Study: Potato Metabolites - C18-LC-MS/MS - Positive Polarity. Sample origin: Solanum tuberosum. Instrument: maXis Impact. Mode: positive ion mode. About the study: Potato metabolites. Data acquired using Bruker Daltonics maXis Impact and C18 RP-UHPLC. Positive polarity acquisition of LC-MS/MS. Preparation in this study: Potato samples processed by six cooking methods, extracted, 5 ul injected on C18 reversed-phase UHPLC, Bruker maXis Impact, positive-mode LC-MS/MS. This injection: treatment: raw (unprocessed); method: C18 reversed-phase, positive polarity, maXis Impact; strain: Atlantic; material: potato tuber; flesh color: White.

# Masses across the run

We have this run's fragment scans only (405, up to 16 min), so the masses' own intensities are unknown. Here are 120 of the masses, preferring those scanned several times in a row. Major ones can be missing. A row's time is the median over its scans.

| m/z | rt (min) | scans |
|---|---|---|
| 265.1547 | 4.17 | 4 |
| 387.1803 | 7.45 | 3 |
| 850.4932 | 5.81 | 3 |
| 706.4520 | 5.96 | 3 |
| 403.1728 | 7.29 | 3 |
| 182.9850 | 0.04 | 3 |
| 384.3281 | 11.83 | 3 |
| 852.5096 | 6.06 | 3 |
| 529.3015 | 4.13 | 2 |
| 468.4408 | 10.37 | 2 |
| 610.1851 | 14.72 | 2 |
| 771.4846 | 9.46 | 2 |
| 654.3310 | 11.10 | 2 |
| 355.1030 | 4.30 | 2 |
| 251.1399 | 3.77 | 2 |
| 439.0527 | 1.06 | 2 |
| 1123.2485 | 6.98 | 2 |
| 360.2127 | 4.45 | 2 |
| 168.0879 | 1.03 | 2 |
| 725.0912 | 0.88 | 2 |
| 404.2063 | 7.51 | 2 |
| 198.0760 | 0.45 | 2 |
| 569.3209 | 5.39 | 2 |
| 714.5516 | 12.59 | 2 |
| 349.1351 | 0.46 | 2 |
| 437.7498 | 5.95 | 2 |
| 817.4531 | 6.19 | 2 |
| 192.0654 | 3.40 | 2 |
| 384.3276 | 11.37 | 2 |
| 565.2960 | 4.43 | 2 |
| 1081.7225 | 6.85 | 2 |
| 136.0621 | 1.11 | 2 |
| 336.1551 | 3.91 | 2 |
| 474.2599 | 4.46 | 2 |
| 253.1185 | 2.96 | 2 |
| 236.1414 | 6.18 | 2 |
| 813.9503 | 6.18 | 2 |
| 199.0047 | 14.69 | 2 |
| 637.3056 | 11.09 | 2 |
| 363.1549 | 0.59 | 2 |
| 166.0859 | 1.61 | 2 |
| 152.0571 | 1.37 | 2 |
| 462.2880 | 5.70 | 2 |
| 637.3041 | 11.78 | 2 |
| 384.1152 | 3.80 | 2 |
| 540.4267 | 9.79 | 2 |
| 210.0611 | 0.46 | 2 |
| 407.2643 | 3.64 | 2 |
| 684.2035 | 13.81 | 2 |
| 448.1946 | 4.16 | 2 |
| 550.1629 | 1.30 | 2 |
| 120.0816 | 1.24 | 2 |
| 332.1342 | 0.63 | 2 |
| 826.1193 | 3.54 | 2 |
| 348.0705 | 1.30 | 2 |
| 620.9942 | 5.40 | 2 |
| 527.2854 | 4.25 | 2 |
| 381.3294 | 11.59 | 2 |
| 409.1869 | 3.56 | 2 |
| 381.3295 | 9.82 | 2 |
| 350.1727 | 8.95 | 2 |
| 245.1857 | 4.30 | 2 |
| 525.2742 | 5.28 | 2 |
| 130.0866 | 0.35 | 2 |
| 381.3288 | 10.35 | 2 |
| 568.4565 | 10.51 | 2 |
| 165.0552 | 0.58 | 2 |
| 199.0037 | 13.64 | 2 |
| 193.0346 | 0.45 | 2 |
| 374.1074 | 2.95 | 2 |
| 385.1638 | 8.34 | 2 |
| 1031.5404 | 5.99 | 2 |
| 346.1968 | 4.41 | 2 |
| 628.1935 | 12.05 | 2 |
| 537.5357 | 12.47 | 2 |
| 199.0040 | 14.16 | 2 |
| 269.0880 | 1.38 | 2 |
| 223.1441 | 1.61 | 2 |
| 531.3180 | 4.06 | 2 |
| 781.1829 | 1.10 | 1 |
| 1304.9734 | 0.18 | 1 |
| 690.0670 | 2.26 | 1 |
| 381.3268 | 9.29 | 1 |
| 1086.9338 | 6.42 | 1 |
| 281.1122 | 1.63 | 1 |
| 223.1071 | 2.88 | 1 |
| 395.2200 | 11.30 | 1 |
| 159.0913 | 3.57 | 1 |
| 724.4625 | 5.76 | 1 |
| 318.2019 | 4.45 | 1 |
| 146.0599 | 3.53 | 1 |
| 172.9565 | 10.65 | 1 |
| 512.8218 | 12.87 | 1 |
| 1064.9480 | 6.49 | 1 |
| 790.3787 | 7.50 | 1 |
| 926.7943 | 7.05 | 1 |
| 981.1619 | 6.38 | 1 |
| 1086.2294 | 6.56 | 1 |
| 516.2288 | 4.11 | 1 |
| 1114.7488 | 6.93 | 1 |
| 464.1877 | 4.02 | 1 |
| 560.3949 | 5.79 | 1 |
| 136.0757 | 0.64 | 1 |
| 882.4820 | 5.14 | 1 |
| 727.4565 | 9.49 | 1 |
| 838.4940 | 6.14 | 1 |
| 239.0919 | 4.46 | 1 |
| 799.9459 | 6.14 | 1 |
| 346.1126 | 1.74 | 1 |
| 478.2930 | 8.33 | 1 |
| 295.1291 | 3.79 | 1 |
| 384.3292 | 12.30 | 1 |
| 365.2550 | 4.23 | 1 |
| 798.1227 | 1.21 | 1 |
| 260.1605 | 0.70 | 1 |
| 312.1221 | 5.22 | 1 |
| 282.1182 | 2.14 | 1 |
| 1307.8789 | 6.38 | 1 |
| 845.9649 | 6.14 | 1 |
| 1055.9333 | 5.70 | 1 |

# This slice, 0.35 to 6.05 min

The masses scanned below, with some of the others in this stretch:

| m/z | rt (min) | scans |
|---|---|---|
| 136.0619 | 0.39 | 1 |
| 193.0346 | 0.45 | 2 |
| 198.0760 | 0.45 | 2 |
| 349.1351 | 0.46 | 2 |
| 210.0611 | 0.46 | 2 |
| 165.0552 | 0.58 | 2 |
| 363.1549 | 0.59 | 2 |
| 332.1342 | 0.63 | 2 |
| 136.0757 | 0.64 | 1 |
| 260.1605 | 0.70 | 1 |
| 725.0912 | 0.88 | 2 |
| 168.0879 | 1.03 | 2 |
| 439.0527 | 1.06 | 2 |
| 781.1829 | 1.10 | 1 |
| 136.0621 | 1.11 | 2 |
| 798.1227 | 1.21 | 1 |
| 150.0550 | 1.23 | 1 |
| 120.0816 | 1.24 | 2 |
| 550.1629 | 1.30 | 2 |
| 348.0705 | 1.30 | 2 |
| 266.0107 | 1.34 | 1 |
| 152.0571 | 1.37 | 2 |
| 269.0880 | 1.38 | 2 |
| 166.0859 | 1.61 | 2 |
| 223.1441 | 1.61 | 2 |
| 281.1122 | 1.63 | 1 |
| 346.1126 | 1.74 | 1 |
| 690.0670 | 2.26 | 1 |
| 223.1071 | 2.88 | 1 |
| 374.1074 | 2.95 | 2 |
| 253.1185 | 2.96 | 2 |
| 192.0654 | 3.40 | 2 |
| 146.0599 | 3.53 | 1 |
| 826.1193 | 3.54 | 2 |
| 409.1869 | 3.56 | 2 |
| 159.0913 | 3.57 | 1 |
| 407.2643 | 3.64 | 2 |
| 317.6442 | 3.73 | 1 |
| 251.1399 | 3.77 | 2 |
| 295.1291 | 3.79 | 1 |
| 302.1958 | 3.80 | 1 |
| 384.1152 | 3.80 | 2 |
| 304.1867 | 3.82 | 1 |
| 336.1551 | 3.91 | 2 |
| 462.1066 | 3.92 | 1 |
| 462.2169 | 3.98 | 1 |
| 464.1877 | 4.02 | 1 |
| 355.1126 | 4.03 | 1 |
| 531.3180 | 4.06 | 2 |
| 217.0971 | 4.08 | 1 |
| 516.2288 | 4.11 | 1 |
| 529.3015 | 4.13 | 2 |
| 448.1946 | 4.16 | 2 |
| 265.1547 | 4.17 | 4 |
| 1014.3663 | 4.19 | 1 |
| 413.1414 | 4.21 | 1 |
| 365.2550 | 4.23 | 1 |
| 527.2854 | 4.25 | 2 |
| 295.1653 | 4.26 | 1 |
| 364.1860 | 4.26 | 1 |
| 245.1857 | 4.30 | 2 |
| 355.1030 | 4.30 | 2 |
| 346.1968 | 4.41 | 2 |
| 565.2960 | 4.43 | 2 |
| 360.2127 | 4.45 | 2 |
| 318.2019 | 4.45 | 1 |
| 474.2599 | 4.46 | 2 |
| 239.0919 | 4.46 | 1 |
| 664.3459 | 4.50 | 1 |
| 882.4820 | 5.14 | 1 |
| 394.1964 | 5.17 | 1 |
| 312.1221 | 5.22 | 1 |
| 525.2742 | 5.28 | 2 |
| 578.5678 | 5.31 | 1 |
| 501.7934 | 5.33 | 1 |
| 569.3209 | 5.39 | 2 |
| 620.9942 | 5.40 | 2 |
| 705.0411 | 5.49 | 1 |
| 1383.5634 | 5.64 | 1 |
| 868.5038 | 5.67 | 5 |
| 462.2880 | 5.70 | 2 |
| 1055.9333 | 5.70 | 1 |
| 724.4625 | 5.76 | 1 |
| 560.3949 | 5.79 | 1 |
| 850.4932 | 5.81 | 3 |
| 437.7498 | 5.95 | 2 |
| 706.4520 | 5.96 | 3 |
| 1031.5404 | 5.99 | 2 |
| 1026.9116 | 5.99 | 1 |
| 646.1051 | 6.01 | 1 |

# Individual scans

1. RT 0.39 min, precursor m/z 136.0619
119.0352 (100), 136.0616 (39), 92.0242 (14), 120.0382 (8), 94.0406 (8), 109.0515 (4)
Composition C5H6N5+; not identified further.

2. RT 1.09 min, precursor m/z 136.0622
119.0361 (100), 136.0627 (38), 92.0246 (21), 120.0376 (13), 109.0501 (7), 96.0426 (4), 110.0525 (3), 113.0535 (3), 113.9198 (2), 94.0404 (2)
Fragments: 119.0361 C5H3N4+, 109.0501 C4H5N4+, 92.0246 C4H2N3+. Composition C5H6N5+; not identified further. Class: Imidazopyrimidines.

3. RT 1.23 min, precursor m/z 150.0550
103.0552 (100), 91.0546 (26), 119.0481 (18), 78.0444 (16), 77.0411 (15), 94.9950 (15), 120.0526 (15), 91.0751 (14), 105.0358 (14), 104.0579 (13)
Composition C8H8NO2+; not identified further. Much of the strong signal is not assigned to this ion.

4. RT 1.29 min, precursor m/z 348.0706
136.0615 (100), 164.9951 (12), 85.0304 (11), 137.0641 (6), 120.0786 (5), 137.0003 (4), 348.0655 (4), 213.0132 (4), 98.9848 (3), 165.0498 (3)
Level 3: C10H14N5O7P | [M+H]+ | 3'-AMP or isomer | Nc1ncnc2c1ncn2C1OC(CO)C(OP(=O)(O)O)C1O. (Nucleosides, nucleotides, and analogues / Ribonucleoside 3'-phosphates)

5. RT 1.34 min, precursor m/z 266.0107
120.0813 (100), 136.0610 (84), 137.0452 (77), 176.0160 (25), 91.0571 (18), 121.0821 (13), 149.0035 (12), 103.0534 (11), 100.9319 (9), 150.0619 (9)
Formula: undetermined. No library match.

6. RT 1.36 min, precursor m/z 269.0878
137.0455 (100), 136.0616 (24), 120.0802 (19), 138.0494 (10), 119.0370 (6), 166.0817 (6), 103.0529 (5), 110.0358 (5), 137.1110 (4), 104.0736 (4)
[M+H]+ of C10H12N4O5. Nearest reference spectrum Inosine, OCC1OC(n2cnc3c(O)ncnc32)C(O)C1O; the fit is partial, so an isomer is as likely. Belongs to Nucleosides, nucleotides, and analogues > Purine nucleosides.

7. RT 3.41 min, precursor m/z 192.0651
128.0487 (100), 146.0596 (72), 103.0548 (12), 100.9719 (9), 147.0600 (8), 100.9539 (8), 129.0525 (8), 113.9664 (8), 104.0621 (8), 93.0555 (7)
C10H10NO3+; most likely C10H9NO3 as [M+H]+. No structure assigned.
Candidates for C10H9NO3 [M+H]+, with the chance of each: (2-oxo-2,3-dihydro-1H-indol-3-yl)acetic acid, O=C(O)CC1C(O)=Nc2ccccc21, p=0.10; other, p=0.90

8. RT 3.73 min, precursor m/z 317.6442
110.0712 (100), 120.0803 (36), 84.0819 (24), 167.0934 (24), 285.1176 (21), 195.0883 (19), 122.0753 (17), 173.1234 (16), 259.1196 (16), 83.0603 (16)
Small ions: 84.0819 C5H10N+, 83.0603 C4H7N2+. Possible markers: 84.0819 (lysine or pipecolate immonium). Formula: undetermined. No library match.

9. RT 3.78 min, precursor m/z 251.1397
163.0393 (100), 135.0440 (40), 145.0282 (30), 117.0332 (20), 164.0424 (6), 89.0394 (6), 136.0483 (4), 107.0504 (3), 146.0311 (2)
[M+H]+ of C13H18N2O3, probably Caffeoyl putrescin, NCCCCNC(=O)C=Cc1ccc(O)c(O)c1. Class: Cinnamic acids and derivatives.
Candidates for C13H18N2O3 [M+H]+, with the chance of each: Caffeoyl putrescin, NCCCCNC(=O)C=Cc1ccc(O)c(O)c1, p=0.88; other, p=0.12

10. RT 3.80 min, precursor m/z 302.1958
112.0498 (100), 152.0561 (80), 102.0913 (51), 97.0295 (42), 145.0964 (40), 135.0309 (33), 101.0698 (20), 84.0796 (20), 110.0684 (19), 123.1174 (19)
Small ions: 123.1174 C9H15+, 112.0498 C4H6N3O+, 101.0698 C4H9N2O+, 97.0295 C5H5O2+, 84.0796 C5H10N+. Possible markers: 84.0796 (lysine or pipecolate immonium). Formula: undetermined. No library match.

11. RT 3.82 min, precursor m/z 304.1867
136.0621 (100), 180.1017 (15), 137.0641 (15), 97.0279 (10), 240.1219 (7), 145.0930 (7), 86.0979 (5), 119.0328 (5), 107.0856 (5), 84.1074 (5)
Small ions: 107.0856 C8H11+. Formula candidates: C13H26N3O5+ 0.17. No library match.

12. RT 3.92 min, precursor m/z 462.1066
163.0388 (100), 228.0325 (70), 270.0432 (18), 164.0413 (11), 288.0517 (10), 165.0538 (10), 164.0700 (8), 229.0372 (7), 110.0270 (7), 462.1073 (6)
C18H24NO11S+; most likely C18H23NO11S as [M+H]+. No structure assigned.

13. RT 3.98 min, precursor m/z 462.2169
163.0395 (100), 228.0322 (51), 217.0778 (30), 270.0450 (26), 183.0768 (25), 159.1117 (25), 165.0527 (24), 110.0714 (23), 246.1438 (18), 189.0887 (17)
Formula: undetermined. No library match.

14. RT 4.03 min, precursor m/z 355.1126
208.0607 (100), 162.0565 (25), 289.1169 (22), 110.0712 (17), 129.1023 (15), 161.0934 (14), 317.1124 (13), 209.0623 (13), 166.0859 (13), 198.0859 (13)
Formula: undetermined. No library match.

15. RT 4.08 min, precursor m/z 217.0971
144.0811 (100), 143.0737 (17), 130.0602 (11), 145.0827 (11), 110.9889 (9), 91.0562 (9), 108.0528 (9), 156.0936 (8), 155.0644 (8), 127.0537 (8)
Fragment formulas: 144.0811 C10H10N+, 127.0537 C10H7+. C12H13N2O2+; most likely C12H12N2O2 as [M+H]+. No structure assigned. Class: Indoles and derivatives.
Candidates for C12H12N2O2 [M+H]+, with the chance of each: N-[2-(1H-indol-3-yl)ethyl]-2-oxoacetamide, O=CC(=O)NCCc1c[nH]c2ccccc12, p=0.14; other, p=0.86

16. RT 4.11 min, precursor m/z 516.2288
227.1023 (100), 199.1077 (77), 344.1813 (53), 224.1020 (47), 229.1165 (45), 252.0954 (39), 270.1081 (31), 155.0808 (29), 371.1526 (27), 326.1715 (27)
Fragment formulas: 344.1813 C15H26N3O6+, 227.1023 C10H15N2O4+, 224.1020 C10H14N3O3+, 199.1077 C9H15N2O3+. C21H34N5O10+; most likely C21H33N5O10 as [M+H]+. No structure assigned.

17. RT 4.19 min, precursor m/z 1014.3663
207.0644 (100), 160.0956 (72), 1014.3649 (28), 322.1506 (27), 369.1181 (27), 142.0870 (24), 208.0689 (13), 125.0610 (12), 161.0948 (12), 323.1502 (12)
Small ions: 142.0870 C7H12NO2+, 125.0610 C7H9O2+. Formula: undetermined. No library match.

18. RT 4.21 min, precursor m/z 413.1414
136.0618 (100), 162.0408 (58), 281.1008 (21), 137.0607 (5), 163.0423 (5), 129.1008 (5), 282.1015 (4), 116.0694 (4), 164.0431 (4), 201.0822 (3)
C15H20N6O8, [M+H]+: N6-Threonylcarbamoyladenosine or an isomer (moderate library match). CC(O)C(NC(=O)Nc1ncnc2c1ncn2C1OC(CO)C(O)C1O)C(=O)O. Class: Nucleosides, nucleotides, and analogues > Purine nucleosides.

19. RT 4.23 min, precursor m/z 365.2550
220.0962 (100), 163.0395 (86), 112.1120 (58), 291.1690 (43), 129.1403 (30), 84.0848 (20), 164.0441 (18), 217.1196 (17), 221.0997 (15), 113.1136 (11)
C19H33N4O3+; most likely C19H32N4O3 as [M+H]+. No structure assigned.
Candidates for C19H32N4O3 [M+H]+, with the chance of each: COC(=O)c1ccc(C(=O)NCCCNCCCCNCCCN)cc1, p=0.21; NCCCNCCCCNCCCNC(=O)C=Cc1ccc(O)c(O)c1 (in silico), p=0.15; other, p=0.64

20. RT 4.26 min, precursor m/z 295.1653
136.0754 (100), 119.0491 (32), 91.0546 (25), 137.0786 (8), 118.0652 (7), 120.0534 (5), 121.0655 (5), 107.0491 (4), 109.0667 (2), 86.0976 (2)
[M+H]+ of C15H22N2O4. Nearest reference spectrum H-Tyr-Leu-OH, CC(C)CC(NC(=O)C(N)Cc1ccc(O)cc1)C(=O)O; the fit is partial, so an isomer is as likely. Ambiguous: H-Tyr-Ile-OH (CCC(C)C(NC(=O)C(N)Cc1ccc(O)cc1)C(=O)O) fits too. Class: Organic acids and derivatives / Carboxylic acids and derivatives.

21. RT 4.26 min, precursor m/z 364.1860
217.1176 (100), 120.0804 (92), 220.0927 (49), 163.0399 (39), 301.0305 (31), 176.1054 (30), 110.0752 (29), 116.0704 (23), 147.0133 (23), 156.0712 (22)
Small ions: 120.0804 C8H10N+, 116.0704 C5H10NO2+. Possible markers: 120.0804 (phenylalanine immonium). Formula: undetermined. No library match.

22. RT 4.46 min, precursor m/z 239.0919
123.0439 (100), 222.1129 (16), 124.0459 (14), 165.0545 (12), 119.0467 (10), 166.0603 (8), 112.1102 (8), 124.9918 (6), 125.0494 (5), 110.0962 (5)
Assigned product ions: 165.0545 C9H9O3+, 123.0439 C7H7O2+. C12H15O5+; most likely C12H14O5 as [M+H]+. No structure assigned.

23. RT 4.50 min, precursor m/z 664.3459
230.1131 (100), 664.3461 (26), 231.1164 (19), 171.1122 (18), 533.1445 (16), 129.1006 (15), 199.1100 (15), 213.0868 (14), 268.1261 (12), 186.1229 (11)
Formula: undetermined. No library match.

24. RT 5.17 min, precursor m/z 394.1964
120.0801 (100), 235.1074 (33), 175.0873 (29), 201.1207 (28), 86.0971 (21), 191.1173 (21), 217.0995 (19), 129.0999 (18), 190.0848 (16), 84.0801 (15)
Neutral losses: C8H13NO5 to 191.1173. Best ion formula, uncertain: C19H28N3O6+. A better scan would help confirm this.
Candidates for C19H27N3O6 [M+H]+, with the chance of each: Asp-Phe-Ile, CCC(C)C(NC(=O)C(Cc1ccccc1)NC(=O)C(N)CC(=O)O)C(=O)O, p=0.11; Phe-Asp-Ile, CCC(C)C(NC(=O)C(CC(=O)O)NC(=O)C(N)Cc1ccccc1)C(=O)O, p=0.08; Phe-Asp-Leu, CC(C)CC(NC(=O)C(CC(=O)O)NC(=O)C(N)Cc1ccccc1)C(=O)O, p=0.05; other, p=0.76

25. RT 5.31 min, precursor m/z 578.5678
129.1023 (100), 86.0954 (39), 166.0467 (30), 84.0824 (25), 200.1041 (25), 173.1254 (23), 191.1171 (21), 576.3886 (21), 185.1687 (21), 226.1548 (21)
Small ions: 86.0954 C5H12N+. Possible markers: 86.0954 (leucine or isoleucine immonium). Formula: undetermined. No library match.

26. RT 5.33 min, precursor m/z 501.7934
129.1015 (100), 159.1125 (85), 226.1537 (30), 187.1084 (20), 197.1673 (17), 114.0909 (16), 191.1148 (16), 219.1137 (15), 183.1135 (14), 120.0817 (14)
Small ions: 120.0817 C8H10N+. Formula: undetermined. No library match.

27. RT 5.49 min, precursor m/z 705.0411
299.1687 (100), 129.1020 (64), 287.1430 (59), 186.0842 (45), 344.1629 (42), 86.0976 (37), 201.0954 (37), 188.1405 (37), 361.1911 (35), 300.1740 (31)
Small ions: 86.0976 C5H12N+. Possible markers: 86.0976 (leucine or isoleucine immonium). Formula: undetermined. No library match.

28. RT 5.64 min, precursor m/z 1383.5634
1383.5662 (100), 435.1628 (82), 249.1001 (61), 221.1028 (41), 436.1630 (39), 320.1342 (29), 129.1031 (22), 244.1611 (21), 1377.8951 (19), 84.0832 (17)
Small ions: 129.1031 C6H13N2O+. Formula: undetermined. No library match.

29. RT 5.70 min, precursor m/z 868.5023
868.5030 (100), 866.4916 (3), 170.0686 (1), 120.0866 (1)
Best ion formula, uncertain: C44H71N5NaO11+.

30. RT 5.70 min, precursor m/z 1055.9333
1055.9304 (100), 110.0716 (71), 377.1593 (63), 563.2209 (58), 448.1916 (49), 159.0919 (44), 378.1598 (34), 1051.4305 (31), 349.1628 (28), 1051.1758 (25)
Formula: undetermined. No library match.

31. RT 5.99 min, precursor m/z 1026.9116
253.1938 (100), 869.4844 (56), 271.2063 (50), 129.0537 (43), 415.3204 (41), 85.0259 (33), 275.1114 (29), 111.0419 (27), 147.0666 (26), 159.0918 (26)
Formula: undetermined. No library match.

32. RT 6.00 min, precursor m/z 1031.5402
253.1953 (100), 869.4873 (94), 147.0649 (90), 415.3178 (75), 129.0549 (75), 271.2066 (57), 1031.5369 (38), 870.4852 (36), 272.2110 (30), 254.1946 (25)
Neutral losses: C6H10O5 to 869.4873. Composition C51H83O21+; not identified further. Class: Steroids and steroid derivatives. A better scan would help confirm this.

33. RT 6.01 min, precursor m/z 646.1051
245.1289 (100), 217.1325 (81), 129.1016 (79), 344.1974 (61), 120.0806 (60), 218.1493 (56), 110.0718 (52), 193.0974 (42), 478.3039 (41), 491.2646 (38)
Small ions: 120.0806 C8H10N+. Possible markers: 120.0806 (phenylalanine immonium). Formula: undetermined. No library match.

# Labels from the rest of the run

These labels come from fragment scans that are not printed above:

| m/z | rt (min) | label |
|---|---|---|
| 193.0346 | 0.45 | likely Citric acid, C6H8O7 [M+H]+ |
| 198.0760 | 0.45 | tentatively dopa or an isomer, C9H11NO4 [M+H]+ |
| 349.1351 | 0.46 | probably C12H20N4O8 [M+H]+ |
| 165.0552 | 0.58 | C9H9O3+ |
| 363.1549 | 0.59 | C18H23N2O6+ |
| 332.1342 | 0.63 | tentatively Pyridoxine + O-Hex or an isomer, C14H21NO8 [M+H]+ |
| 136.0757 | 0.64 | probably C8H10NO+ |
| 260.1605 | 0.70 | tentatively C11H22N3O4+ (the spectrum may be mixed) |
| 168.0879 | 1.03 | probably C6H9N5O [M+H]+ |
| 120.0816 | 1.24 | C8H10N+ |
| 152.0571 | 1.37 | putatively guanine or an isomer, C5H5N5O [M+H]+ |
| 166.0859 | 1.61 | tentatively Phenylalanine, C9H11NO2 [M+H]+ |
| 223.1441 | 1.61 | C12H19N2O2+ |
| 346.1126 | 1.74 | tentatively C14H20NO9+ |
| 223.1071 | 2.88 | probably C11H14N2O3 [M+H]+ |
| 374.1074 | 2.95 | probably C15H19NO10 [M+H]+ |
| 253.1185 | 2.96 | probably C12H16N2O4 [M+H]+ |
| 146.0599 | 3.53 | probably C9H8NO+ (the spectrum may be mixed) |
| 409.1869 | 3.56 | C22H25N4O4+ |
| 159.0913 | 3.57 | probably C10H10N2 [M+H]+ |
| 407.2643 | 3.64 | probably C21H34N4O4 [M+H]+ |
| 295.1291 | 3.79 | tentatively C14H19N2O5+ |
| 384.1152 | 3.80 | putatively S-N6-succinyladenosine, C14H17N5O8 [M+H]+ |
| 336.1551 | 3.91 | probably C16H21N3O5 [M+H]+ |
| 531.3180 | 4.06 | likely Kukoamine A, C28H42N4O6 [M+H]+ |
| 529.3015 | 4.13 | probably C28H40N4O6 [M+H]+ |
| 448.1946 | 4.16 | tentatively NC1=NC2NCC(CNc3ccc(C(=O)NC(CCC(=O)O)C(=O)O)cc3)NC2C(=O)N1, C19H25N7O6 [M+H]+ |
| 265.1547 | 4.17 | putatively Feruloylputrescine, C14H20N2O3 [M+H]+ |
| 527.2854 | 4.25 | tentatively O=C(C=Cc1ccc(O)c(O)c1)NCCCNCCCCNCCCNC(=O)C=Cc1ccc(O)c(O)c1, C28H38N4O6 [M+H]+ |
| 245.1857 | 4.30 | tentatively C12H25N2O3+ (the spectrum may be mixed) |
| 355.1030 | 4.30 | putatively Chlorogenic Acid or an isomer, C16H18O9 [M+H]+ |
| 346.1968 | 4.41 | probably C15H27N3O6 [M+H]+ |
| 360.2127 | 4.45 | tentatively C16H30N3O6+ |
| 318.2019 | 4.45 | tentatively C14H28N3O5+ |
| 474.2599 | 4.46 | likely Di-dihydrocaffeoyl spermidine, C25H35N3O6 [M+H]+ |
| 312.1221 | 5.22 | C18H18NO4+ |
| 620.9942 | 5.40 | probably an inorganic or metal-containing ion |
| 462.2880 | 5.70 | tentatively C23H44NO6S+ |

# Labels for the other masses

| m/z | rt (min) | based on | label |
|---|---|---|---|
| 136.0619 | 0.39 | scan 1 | C5H6N5+ |
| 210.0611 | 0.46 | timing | probably [M+NH4]+ of the molecule that gives 193.0346 (likely Citric acid) |
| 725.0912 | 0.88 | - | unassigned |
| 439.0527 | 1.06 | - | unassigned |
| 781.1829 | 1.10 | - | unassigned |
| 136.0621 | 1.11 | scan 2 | C5H6N5+ |
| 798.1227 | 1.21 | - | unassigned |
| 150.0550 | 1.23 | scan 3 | probably C8H8NO2+ (the spectrum may be mixed) |
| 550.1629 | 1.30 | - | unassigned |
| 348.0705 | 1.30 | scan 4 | tentatively 3'-AMP or an isomer, C10H14N5O7P [M+H]+ |
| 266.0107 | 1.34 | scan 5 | unassigned |
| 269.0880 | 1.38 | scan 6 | tentatively Inosine or an isomer, C10H12N4O5 [M+H]+ |
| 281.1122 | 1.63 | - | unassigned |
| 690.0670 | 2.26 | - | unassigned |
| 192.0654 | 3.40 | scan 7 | probably C10H9NO3 [M+H]+ |
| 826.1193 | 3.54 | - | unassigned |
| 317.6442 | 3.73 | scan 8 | unassigned |
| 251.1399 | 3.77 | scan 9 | likely Caffeoyl putrescin, C13H18N2O3 [M+H]+ |
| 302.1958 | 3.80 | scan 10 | unassigned |
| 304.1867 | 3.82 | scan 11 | unassigned |
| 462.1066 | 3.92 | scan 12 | probably C18H23NO11S [M+H]+ |
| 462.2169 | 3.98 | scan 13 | unassigned |
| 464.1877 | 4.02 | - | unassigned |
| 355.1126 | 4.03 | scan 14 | unassigned |
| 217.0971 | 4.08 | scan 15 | probably C12H12N2O2 [M+H]+ |
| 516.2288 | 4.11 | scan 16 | probably C21H33N5O10 [M+H]+ |
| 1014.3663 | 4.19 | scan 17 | unassigned |
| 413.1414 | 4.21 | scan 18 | tentatively N6-Threonylcarbamoyladenosine or an isomer, C15H20N6O8 [M+H]+ |
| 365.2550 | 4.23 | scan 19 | probably C19H32N4O3 [M+H]+ |
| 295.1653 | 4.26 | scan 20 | tentatively H-Tyr-Leu-OH or an isomer, C15H22N2O4 [M+H]+ |
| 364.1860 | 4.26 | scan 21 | unassigned |
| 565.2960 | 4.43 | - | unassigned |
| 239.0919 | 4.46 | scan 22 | probably C12H14O5 [M+H]+ |
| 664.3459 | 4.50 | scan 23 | unassigned |
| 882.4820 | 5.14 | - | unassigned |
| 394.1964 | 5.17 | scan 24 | tentatively C19H28N3O6+ |
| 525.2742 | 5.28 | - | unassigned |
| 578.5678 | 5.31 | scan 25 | unassigned |
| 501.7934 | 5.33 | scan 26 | unassigned |
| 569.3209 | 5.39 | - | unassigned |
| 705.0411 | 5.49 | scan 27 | unassigned |
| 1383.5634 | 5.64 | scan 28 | unassigned |
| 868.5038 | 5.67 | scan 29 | tentatively C44H71N5NaO11+ |
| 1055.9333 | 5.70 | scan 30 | unassigned |
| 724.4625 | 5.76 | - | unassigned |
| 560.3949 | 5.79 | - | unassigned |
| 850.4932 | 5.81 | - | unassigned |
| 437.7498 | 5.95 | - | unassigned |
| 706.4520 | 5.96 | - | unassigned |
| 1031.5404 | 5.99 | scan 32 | probably C51H83O21+ |
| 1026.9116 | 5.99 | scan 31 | unassigned |
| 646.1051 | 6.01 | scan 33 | unassigned |

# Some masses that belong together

- At 0.45 min, 2 masses probably come from one molecule, likely Citric acid (C6H8O7): 193.0346 [M+H]+ and 210.0611 [M+NH4]+.